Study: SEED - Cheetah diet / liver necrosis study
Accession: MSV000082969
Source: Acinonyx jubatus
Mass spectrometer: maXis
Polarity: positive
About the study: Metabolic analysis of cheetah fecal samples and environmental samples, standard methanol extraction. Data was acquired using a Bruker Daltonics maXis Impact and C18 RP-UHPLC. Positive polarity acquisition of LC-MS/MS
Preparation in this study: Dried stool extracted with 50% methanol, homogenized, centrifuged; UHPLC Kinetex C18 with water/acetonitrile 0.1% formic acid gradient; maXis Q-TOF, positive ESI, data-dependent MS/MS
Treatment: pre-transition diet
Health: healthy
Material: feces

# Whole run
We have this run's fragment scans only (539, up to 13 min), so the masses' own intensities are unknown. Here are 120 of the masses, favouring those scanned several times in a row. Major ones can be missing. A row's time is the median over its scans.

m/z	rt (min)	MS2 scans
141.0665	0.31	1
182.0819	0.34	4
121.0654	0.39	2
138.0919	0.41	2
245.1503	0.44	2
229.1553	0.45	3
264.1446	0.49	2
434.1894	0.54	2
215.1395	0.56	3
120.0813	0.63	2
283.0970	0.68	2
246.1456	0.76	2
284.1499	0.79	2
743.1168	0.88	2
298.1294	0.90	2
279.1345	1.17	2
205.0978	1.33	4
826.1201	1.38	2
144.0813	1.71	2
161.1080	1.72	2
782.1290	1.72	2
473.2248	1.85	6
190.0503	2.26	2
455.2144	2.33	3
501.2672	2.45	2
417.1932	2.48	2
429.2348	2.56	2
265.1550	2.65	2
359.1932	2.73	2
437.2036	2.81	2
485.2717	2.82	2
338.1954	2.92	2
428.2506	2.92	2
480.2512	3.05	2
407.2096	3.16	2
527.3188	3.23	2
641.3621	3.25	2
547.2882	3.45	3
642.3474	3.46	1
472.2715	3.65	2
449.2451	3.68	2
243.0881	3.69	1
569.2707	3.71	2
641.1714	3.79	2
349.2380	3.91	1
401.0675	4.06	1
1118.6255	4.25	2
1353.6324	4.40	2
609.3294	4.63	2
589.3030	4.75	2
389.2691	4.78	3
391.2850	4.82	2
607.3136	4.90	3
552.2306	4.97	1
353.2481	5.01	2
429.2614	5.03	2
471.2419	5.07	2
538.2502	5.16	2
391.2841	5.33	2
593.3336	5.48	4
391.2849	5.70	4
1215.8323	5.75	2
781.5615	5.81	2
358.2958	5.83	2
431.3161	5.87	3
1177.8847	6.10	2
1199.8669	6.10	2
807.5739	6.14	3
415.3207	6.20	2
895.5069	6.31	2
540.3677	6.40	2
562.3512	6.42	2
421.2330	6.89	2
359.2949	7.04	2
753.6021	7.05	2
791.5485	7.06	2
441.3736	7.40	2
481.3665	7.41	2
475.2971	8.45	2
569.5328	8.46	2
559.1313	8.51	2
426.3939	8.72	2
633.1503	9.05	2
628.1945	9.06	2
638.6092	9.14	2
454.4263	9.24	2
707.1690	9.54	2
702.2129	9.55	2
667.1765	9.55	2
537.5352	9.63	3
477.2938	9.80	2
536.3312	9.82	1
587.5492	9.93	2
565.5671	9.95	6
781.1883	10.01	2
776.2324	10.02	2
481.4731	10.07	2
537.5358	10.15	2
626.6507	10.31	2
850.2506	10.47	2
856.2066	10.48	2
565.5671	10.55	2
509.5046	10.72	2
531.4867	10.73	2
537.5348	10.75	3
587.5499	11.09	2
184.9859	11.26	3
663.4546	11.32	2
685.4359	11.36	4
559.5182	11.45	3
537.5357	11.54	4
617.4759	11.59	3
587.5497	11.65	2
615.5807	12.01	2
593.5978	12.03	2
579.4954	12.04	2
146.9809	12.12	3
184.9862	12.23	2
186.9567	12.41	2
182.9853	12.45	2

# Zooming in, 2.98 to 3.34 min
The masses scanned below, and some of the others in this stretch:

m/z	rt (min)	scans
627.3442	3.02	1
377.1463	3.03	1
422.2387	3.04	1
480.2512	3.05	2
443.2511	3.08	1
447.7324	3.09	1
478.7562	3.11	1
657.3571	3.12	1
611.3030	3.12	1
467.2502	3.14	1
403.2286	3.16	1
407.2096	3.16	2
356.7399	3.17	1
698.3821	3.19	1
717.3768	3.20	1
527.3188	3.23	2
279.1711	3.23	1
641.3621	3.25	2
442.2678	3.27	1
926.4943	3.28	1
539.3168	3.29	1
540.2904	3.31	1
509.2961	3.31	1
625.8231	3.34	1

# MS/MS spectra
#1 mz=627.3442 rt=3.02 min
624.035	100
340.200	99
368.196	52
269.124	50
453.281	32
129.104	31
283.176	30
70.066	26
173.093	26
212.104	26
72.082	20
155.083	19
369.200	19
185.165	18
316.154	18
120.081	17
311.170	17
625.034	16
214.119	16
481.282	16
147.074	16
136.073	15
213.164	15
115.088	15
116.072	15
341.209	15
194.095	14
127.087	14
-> Fragments with one fitting formula: 129.104 C6H13N2O+, 120.081 C8H10N+, 116.072 C5H10NO2+, 115.088 C5H11N2O+, 70.066 C4H8N+. No formula scored well. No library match.

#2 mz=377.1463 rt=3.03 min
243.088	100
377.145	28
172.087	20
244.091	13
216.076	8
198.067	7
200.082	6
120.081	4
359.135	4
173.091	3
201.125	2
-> C17H20N4O6, [M+H]+: Riboflavin or an isomer (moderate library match). C(O)C(O)C(O)C(O)Cn1c2nc(=O)[nH]c(=O)c-2nc2cc(C)c(C)cc21.
Peak formulas, by exact mass: 172.087: C10H10N3+ | 198.067: C11H8N3O+ (C6H13NO5 lost) | 200.082: C11H10N3O+ (C6H11NO5 lost) | 359.135: C17H19N4O5+ (H2O lost) | 377.145: C17H21N4O6+ (precursor)

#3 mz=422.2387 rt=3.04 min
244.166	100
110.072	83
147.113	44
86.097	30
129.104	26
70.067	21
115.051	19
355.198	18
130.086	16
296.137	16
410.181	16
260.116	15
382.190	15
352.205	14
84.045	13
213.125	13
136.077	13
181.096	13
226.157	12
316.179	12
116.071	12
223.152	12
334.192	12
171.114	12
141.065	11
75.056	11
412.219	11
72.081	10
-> Fragments with one fitting formula: 147.113 C6H15N2O2+, 136.077 C8H10NO+, 129.104 C6H13N2O+, 116.071 C5H10NO2+, 86.097 C5H12N+, 84.045 C4H6NO+, 75.056 C2H7N2O+, 72.081 C4H10N+. No formula scored well. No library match.

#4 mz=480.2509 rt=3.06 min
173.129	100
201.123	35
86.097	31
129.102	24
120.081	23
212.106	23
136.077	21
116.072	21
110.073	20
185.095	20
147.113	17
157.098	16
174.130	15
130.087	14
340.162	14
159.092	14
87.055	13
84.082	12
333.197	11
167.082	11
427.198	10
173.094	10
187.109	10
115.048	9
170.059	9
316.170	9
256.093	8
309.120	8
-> Fragments with one fitting formula: 159.092 C10H11N2+, 147.113 C6H15N2O2+, 136.077 C8H10NO+, 130.087 C6H12NO2+, 120.081 C8H10N+, 116.072 C5H10NO2+, 87.055 C3H7N2O+, 86.097 C5H12N+, 84.082 C5H10N+. Formula candidates: C27H34N3O5+, score 0.09. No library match.

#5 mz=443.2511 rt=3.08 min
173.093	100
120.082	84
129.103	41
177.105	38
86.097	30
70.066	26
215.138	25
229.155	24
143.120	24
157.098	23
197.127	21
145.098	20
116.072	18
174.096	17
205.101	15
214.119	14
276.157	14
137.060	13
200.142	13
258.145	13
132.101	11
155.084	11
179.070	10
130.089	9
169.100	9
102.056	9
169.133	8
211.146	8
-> Likely formula C20H34N4O7 ([M+H]+, ion C20H35N4O7+). A better scan would help confirm this. Estimated probability 0.87.
Peak formulas, by exact mass: 70.066: C4H8N+ | 86.097: C5H12N+ | 102.056: C4H8NO2+ | 116.072: C5H10NO2+ | 120.082: C8H10N+ | 129.103: C6H13N2O+ | 137.060: C8H9O2+ | 145.098: C6H13N2O2+ | 157.098: C7H13N2O2+ | 169.133: C9H17N2O+ | 173.093: C7H13N2O3+ | 211.146: C11H19N2O2+ | 214.119: C9H16N3O3+ | 229.155: C11H21N2O3+ | 258.145: C11H20N3O4+ (C9H15NO3 lost) | 276.157: C11H22N3O5+ (C9H13NO2 lost)

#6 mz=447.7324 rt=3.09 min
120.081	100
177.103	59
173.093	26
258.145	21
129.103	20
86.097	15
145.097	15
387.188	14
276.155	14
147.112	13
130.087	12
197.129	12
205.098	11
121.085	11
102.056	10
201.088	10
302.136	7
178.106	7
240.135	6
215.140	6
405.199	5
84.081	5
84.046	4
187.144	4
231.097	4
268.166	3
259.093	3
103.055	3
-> Fragments with one fitting formula: 173.093 C7H13N2O3+, 145.097 C6H13N2O2+, 120.081 C8H10N+, 102.056 C4H8NO2+, 86.097 C5H12N+, 84.081 C5H10N+. No formula scored well. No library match.

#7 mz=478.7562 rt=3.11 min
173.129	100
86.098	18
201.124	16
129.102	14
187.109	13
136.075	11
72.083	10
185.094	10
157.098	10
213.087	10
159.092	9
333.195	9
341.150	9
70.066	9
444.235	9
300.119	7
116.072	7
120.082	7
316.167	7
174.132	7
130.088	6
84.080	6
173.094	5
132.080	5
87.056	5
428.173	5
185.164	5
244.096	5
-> Fragments with one fitting formula: 159.092 C10H11N2+, 130.088 C6H12NO2+, 120.082 C8H10N+, 116.072 C5H10NO2+, 87.056 C3H7N2O+, 70.066 C4H8N+. No formula scored well. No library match.

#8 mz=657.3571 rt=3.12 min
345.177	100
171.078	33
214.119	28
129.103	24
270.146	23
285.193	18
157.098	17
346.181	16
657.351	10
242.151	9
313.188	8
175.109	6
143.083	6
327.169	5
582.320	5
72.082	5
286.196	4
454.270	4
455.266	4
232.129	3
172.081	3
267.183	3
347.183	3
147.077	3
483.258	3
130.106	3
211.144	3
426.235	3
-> Best ion formula, uncertain: C28H49N8O10+. Estimated probability 0.66.
Peak formulas, by exact mass: 72.082: C4H10N+ | 129.103: C6H13N2O+ | 143.083: C6H11N2O2+ | 157.098: C7H13N2O2+ | 171.078: C7H11N2O3+ | 175.109: C7H15N2O3+ | 214.119: C9H16N3O3+ | 242.151: C11H20N3O3+ | 285.193: C13H25N4O3+

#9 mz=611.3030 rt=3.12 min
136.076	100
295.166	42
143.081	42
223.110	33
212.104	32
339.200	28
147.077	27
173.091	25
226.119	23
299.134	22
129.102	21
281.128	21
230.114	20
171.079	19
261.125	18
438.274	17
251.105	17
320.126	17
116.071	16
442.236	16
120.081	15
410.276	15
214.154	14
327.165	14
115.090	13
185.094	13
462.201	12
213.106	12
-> Likely formula C27H42N6O10 ([M+H]+, ion C27H43N6O10+). Estimated probability 0.84.
Peak formulas, by exact mass: 116.071: C5H10NO2+ | 120.081: C8H10N+ | 129.102: C6H13N2O+ | 136.076: C8H10NO+ | 143.081: C6H11N2O2+ | 147.077: C5H11N2O3+ | 171.079: C10H9N3+• | 185.094: C8H13N2O3+ | 212.104: C9H14N3O3+ | 223.110: C11H15N2O3+ | 226.119: C10H16N3O3+ | 230.114: C9H16N3O4+ | 261.125: C14H17N2O3+ | 320.126: C15H18N3O5+ | 339.200: C11H27N6O6+ | 442.236: C24H32N3O5+ (C3H11N3O5 lost) | 462.201: C21H28N5O7+ (C6H15NO3 lost)

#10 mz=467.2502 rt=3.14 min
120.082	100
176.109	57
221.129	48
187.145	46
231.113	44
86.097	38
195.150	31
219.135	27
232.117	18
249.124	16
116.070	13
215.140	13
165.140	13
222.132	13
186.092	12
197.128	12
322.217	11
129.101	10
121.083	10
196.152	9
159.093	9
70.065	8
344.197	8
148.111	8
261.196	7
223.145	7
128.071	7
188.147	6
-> Likely formula C22H34N4O7 ([M+H]+, ion C22H35N4O7+). Estimated probability 0.97.
Possible structures for C22H34N4O7 [M+H]+ (probability): CC(C)CC(NC(=O)C(NC(=O)C(N)Cc1ccccc1)C(C)O)C(=O)NC(CO)C(=O)O (in silico): 0.16 | CCC(C)C(NC(=O)C(NC(=O)C(N)Cc1ccccc1)C(C)O)C(=O)NC(CO)C(=O)O (in silico): 0.07 | none of these: 0.77
Peak formulas, by exact mass: 70.065: C4H8N+ | 86.097: C5H12N+ | 116.070: C5H10NO2+ | 120.082: C8H10N+ | 128.071: C6H10NO2+ | 159.093: C10H11N2+ | 165.140: C10H17N2+ | 176.109: C11H14NO+ | 186.092: C12H12NO+ | 187.145: C9H19N2O2+ | 195.150: C11H19N2O+ | 215.140: C10H19N2O3+ | 219.135: C9H19N2O4+ | 221.129: C12H17N2O2+ | 223.145: C12H19N2O2+ | 231.113: C13H15N2O2+ | 249.124: C13H17N2O3+ | 261.196: C16H25N2O+ | 344.197: C19H26N3O3+ (C3H9NO4 lost)

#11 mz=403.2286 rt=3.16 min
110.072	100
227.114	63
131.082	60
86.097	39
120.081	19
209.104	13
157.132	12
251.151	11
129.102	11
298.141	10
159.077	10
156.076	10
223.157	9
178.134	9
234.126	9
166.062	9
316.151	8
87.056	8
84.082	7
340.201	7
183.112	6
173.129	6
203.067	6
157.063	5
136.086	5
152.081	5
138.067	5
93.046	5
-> Fragments with one fitting formula: 159.077 C6H11N2O3+, 131.082 C5H11N2O2+, 120.081 C8H10N+, 87.056 C3H7N2O+, 86.097 C5H12N+, 84.082 C5H10N+. No formula scored well. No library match.

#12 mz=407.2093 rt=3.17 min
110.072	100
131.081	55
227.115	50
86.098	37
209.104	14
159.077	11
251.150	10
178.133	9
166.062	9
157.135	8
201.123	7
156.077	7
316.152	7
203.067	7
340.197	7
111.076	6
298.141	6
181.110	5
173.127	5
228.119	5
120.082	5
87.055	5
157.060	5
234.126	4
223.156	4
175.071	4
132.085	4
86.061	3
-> Fragments with one fitting formula: 159.077 C6H11N2O3+, 156.077 C6H10N3O2+, 131.081 C5H11N2O2+, 86.098 C5H12N+. No formula scored well. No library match.

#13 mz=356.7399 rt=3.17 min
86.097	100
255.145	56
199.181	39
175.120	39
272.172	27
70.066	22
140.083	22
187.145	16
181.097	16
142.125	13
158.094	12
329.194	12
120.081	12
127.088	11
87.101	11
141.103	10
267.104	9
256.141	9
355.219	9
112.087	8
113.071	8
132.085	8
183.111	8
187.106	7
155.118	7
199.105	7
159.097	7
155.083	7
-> Fragments with one fitting formula: 127.088 C6H11N2O+, 120.081 C8H10N+, 113.071 C5H9N2O+, 86.097 C5H12N+, 70.066 C4H8N+. No formula scored well. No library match.

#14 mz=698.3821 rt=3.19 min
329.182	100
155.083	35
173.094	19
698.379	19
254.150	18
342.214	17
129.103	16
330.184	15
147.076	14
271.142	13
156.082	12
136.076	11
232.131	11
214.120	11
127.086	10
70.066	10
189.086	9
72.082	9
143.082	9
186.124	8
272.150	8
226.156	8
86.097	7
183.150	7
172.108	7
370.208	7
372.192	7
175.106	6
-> Fragments with one fitting formula: 156.082 C11H10N+, 147.076 C5H11N2O3+, 143.082 C6H11N2O2+, 86.097 C5H12N+, 72.082 C4H10N+, 70.066 C4H8N+. No formula scored well. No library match.

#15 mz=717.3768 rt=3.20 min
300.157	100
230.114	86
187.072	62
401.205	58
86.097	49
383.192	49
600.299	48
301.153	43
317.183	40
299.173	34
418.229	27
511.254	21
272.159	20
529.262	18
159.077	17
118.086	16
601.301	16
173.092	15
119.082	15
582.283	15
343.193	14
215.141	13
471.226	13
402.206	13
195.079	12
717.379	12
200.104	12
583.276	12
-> Likely formula C30H52N8O12 ([M+H]+, ion C30H53N8O12+). Estimated probability 0.88. Likely class: Carboxylic acids and derivatives.
Peak formulas, by exact mass: 86.097: C5H12N+ | 118.086: C5H12NO2+ | 119.082: C4H11N2O2+ | 159.077: C6H11N2O3+ | 173.092: C7H13N2O3+ | 187.072: C7H11N2O4+ | 200.104: C8H14N3O3+ | 215.141: C10H19N2O3+ | 230.114: C9H16N3O4+ | 272.159: C7H22N5O6+ | 471.226: C23H35O10+ | 600.299: C25H42N7O10+ (C5H11NO2 lost) | 717.379: C30H53N8O12+ (precursor)

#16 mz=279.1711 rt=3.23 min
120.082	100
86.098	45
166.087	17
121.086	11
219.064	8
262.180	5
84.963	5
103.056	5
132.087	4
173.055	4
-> Tentatively H-Phe-Leu-OH, CC(C)CC(NC(=O)C(N)Cc1ccccc1)C(=O)O or a related isomer (C15H22N2O3, [M+H]+). Estimated probability 0.54. Likely class: Carboxylic acids and derivatives.
Peak formulas, by exact mass: 86.098: C5H12N+ (C10H11NO3 lost) | 120.082: C8H10N+ (C7H13NO3 lost) | 166.087: C9H12NO2+ (C6H11NO lost)

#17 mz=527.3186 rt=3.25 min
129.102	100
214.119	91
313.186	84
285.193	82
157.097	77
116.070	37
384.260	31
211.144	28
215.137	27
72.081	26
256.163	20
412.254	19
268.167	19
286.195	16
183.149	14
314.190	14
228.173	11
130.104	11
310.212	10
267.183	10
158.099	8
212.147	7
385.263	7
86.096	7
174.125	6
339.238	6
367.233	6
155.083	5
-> Likely formula C24H42N6O7 ([M+H]+, ion C24H43N6O7+). Estimated probability 0.88. Likely class: Polypeptides.
Possible structures for C24H42N6O7 [M+H]+ (probability): CC(C)C(NC(=O)CN)C(=O)NCC(=O)NC(C(=O)NC(C(=O)N1CCCC1C(=O)O)C(C)C)C(C)C (in silico): 0.15 | none of these: 0.85
Peak formulas, by exact mass: 72.081: C4H10N+ | 86.096: C5H12N+ | 116.070: C5H10NO2+ | 129.102: C6H13N2O+ | 155.083: C7H11N2O2+ | 157.097: C7H13N2O2+ | 174.125: C7H16N3O2+ | 183.149: C10H19N2O+ | 211.144: C11H19N2O2+ | 214.119: C9H16N3O3+ | 256.163: C7H22N5O5+ | 267.183: C13H23N4O2+ | 268.167: C13H22N3O3+ | 285.193: C13H25N4O3+

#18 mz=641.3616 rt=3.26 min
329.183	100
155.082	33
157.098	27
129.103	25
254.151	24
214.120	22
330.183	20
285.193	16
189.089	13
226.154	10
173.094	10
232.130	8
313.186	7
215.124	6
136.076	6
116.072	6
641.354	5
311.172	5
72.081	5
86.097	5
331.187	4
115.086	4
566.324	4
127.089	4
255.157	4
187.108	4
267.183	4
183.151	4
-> Tentatively CC(C)C(NC(=O)CN)C(=O)NCC(=O)NC(C(=O)N1CCCC1C(=O)NCC(=O)NC(C(=O)NCC(=O)O)C(C)C)C(C)C or a related isomer (C28H48N8O9, [M+H]+). Estimated probability 0.58.
Peak formulas, by exact mass: 72.081: C4H10N+ | 86.097: C5H12N+ | 116.072: C5H10NO2+ | 129.103: C6H13N2O+ | 136.076: C8H10NO+ | 155.082: C7H11N2O2+ | 157.098: C7H13N2O2+ | 173.094: C7H13N2O3+ | 183.151: C10H19N2O+ | 187.108: C8H15N2O3+ | 214.120: C9H16N3O3+ | 254.151: C12H20N3O3+ | 285.193: C13H25N4O3+ | 566.324: C27H44N5O8+ (CH5N3O lost)

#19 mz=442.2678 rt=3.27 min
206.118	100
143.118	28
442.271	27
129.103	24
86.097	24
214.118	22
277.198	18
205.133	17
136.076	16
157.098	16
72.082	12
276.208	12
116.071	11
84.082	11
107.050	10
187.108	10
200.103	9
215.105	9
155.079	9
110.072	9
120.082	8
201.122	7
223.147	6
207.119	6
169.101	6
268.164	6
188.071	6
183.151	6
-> Best ion formula, uncertain: C25H36N3O4+. A better scan would help confirm this. Estimated probability 0.76.
Peak formulas, by exact mass: 72.082: C4H10N+ | 86.097: C5H12N+ | 107.050: C7H7O+ | 110.072: C5H8N3+ | 116.071: C5H10NO2+ | 120.082: C8H10N+ | 129.103: C6H13N2O+ | 136.076: C8H10NO+ | 143.118: C7H15N2O+ | 157.098: C7H13N2O2+ | 183.151: C10H19N2O+ | 187.108: C8H15N2O3+ | 188.071: C11H10NO2+ | 200.103: C8H14N3O3+ | 206.118: C12H16NO2+ | 215.105: C9H15N2O4+ | 276.208: C16H26N3O+ (C9H10O3 lost) | 442.271: C25H36N3O4+ (precursor)

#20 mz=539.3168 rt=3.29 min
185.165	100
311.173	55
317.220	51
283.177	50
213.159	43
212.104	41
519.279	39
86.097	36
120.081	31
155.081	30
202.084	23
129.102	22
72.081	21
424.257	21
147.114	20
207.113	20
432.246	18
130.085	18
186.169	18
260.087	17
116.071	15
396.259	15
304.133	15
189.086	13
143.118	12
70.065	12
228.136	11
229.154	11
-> Best ion formula, uncertain: C25H43N6O7+. Estimated probability 0.51.
Peak formulas, by exact mass: 70.065: C4H8N+ | 72.081: C4H10N+ | 86.097: C5H12N+ | 116.071: C5H10NO2+ | 120.081: C8H10N+ | 143.118: C7H15N2O+ | 147.114: C6H15N2O2+ | 155.081: C7H11N2O2+ | 185.165: C10H21N2O+ | 202.084: C7H12N3O4+ | 207.113: C11H15N2O2+ | 212.104: C9H14N3O3+ | 228.136: C10H18N3O3+ | 304.133: C17H20O5+• | 311.173: C14H23N4O4+ | 317.220: C14H29N4O4+ | 424.257: C20H34N5O5+ (C5H9NO2 lost) | 432.246: C18H34N5O7+ (C7H9N lost)

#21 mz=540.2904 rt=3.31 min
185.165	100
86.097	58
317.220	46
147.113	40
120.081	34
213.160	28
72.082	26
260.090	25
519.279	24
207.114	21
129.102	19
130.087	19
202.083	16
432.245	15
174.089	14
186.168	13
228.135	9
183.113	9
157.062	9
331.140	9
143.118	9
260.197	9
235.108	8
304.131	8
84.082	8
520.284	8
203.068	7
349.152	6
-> Fragments with one fitting formula: 147.113 C6H15N2O2+, 120.081 C8H10N+, 86.097 C5H12N+, 84.082 C5H10N+, 72.082 C4H10N+. No formula scored well. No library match.

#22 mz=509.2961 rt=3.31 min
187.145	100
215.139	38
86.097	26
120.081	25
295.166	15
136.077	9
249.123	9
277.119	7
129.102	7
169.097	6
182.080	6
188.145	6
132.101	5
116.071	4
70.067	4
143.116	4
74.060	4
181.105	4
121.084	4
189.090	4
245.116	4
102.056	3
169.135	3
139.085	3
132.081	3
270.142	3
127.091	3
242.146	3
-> Likely formula C25H40N4O7 ([M+H]+, ion C25H41N4O7+). Estimated probability 0.86.
Peak formulas, by exact mass: 74.060: C3H8NO+ | 86.097: C5H12N+ | 116.071: C5H10NO2+ | 120.081: C8H10N+ | 129.102: C6H13N2O+ | 136.077: C8H10NO+ | 169.097: C8H13N2O2+ | 187.145: C9H19N2O2+ | 215.139: C10H19N2O3+ | 277.119: C14H17N2O4+ | 295.166: C15H23N2O4+

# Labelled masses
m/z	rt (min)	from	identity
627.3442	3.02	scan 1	unassigned
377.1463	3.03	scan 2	tentatively Riboflavin or an isomer, C17H20N4O6 [M+H]+
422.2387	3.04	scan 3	unassigned
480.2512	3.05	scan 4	unassigned
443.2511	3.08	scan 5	probably C20H34N4O7 [M+H]+
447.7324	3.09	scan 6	unassigned
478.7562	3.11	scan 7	unassigned
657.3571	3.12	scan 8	tentatively C28H49N8O10+
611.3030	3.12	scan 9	probably C27H42N6O10 [M+H]+
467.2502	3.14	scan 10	probably C22H34N4O7 [M+H]+
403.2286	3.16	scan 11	unassigned
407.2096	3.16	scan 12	unassigned
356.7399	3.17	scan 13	unassigned
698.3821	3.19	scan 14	unassigned
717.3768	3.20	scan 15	probably C30H52N8O12 [M+H]+
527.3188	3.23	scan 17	probably C24H42N6O7 [M+H]+
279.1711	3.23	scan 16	tentatively H-Phe-Leu-OH or an isomer, C15H22N2O3 [M+H]+
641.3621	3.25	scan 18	tentatively CC(C)C(NC(=O)CN)C(=O)NCC(=O)NC(C(=O)N1CCCC1C(=O)NCC(=O)NC(C(=O)NCC(=O)O)C(C)C)C(C)C or an isomer, C28H48N8O9 [M+H]+
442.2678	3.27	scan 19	tentatively C25H36N3O4+
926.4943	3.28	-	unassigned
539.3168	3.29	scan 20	tentatively C25H43N6O7+
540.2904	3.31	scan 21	unassigned
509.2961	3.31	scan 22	probably C25H40N4O7 [M+H]+
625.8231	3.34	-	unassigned